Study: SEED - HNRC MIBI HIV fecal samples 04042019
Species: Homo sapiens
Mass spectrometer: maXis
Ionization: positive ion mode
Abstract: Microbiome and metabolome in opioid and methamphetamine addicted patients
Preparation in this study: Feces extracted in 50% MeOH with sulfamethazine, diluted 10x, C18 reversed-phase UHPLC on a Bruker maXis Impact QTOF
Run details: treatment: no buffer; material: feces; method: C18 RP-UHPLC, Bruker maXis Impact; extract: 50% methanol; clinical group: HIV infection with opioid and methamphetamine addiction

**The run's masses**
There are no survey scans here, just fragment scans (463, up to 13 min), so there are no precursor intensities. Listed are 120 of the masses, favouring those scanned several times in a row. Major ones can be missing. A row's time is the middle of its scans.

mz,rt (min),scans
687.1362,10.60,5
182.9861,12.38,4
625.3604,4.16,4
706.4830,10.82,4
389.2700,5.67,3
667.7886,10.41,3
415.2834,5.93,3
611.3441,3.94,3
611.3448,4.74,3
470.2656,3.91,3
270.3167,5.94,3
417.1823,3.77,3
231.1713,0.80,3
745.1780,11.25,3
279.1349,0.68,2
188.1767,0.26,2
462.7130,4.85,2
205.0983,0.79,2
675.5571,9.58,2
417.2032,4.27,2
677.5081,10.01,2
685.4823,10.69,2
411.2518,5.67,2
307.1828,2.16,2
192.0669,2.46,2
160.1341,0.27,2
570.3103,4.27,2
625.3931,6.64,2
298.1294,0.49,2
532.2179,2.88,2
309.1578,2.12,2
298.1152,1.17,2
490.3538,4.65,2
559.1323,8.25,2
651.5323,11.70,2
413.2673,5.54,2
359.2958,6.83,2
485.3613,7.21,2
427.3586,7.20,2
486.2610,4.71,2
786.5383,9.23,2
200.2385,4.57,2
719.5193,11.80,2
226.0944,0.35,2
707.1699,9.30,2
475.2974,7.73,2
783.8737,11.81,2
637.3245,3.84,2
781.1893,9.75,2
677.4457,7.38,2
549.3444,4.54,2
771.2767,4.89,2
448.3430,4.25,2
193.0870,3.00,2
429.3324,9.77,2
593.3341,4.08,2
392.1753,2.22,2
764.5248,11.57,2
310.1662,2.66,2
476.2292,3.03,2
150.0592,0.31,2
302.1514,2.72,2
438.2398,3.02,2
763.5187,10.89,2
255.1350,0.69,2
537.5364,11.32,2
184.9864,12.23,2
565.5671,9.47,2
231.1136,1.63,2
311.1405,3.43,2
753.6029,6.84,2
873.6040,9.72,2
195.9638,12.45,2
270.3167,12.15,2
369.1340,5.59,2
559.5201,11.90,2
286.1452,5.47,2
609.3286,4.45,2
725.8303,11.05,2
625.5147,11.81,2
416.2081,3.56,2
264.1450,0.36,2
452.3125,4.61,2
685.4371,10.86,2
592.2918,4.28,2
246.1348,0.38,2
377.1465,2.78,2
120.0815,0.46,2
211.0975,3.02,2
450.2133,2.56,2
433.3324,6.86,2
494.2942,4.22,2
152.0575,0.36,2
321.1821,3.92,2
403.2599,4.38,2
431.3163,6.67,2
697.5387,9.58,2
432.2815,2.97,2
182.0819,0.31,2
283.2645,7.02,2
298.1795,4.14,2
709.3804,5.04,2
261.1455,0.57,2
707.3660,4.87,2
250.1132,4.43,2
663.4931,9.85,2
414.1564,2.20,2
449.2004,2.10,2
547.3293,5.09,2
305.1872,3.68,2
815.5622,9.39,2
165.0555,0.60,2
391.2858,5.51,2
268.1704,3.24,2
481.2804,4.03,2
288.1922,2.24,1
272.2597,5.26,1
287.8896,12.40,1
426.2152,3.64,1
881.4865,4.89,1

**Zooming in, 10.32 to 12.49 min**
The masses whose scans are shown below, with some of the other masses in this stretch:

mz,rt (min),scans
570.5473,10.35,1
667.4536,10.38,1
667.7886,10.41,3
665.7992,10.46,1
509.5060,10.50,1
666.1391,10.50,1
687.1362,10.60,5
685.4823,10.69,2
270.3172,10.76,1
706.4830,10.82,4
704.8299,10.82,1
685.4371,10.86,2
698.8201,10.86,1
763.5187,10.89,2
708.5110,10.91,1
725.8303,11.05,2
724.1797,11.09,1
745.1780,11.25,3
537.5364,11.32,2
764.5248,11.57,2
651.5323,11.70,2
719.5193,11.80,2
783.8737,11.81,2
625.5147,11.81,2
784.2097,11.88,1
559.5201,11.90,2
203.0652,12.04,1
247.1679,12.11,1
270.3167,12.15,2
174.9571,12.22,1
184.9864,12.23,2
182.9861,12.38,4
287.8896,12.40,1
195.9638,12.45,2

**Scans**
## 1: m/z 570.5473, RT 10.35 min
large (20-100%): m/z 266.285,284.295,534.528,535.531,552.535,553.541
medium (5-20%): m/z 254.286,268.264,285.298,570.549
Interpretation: The ion is C35H72NO4+. This scan alone may not settle the call.
Assigned peaks:
  254.286 C17H36N+
  266.285 C18H36N+
  268.264 C17H34NO+
  284.295 C18H38NO+
  534.528 C35H68NO2+
  570.549 C35H72NO4+ (precursor)

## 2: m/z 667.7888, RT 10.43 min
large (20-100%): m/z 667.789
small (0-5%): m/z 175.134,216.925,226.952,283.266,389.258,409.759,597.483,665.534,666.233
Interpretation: Reads as inorganic or metal-containing ion. This scan alone may not settle the call.

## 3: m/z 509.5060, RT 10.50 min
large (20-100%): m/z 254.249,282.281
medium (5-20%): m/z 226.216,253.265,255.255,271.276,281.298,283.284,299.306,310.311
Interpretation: Tentatively N-[2-(tetradecanoylamino)ethyl]hexadecanamide, CCCCCCCCCCCCCCCC(=O)NCCNC(=O)CCCCCCCCCCCCC or a related isomer (C32H64N2O2, [M+H]+). Likely class: Fatty Acyls.
Assigned peaks:
  253.265 C16H33N2+
  254.249 C16H32NO+
  271.276 C16H35N2O+
  281.298 C18H37N2+
  282.281 C18H36NO+
  299.306 C18H39N2O+
  310.311 C20H40NO+

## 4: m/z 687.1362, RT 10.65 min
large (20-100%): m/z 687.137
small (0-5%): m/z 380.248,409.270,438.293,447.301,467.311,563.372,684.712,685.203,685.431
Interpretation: Reads as inorganic or metal-containing ion. This scan alone may not settle the call.

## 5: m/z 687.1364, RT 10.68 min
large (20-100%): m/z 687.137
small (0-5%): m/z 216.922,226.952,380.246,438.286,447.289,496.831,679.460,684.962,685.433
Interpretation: Reads as inorganic or metal-containing ion. This scan alone may not settle the call.

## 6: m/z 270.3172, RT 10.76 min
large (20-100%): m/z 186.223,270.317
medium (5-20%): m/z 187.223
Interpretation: The ion is C18H40N+.
Assigned peaks:
  186.223 C12H28N+
  270.317 C18H40N+ (precursor)

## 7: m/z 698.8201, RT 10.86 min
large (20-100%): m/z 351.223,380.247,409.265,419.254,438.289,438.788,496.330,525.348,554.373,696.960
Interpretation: No formula scored well. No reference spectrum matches.

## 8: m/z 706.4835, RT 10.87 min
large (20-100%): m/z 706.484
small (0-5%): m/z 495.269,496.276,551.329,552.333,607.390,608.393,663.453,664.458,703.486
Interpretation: No formula scored well. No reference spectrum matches.

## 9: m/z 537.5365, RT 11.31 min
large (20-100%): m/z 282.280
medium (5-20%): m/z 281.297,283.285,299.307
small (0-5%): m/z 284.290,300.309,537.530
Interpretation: Tentatively N-[2-(hexadecanoylamino)ethyl]hexadecanamide, CCCCCCCCCCCCCCCC(=O)NCCNC(=O)CCCCCCCCCCCCCCC or a related isomer (C34H68N2O2, [M+H]+).
Assigned peaks:
  281.297 C18H37N2+
  282.280 C18H36NO+
  299.307 C18H39N2O+

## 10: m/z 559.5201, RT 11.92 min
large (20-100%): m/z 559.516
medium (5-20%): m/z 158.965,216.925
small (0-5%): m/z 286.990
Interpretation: Reads as inorganic or metal-containing ion. This scan alone may not settle the call.

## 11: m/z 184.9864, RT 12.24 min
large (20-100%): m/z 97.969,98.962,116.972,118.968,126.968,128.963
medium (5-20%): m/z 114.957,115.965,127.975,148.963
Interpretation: Reads as inorganic or metal-containing ion.

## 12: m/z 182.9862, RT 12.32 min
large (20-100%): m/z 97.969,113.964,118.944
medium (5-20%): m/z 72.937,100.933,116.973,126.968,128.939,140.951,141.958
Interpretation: Reads as inorganic or metal-containing ion.

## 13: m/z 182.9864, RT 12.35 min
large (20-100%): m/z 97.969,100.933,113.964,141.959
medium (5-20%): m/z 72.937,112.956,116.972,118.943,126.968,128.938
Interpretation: Reads as inorganic or metal-containing ion.

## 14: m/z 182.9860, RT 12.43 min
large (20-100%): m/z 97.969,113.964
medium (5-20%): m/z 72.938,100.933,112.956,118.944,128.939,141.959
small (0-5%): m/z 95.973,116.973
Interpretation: Reads as inorganic or metal-containing ion.

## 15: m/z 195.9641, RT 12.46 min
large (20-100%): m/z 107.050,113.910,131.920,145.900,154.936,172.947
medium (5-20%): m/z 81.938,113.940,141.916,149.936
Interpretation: Reads as inorganic or metal-containing ion.

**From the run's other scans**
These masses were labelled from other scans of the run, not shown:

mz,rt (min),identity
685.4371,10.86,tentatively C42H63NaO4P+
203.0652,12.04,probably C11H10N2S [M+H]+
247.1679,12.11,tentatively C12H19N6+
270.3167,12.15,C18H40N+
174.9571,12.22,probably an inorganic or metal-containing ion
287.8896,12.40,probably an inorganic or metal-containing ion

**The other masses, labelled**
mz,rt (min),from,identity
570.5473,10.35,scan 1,probably C35H72NO4+
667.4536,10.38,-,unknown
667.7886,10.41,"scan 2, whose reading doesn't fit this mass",unknown
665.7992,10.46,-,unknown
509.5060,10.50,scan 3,"tentatively N-[2-(tetradecanoylamino)ethyl]hexadecanamide or an isomer, C32H64N2O2 [M+H]+, usually a lab contaminant"
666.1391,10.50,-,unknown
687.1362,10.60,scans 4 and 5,probably an inorganic or metal-containing ion
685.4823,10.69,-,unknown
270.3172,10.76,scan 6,C18H40N+
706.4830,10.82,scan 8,unknown
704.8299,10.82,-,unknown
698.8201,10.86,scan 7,unknown
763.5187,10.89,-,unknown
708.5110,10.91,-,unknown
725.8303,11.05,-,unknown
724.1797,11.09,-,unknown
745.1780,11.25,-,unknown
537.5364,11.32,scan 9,"tentatively N-[2-(hexadecanoylamino)ethyl]hexadecanamide or an isomer, C34H68N2O2 [M+H]+, usually a lab contaminant"
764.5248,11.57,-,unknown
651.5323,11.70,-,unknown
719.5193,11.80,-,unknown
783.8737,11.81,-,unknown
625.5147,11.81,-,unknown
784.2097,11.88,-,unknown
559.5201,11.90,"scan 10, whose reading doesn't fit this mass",unknown
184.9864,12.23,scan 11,probably an inorganic or metal-containing ion
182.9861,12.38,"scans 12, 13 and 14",probably an inorganic or metal-containing ion
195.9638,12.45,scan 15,probably an inorganic or metal-containing ion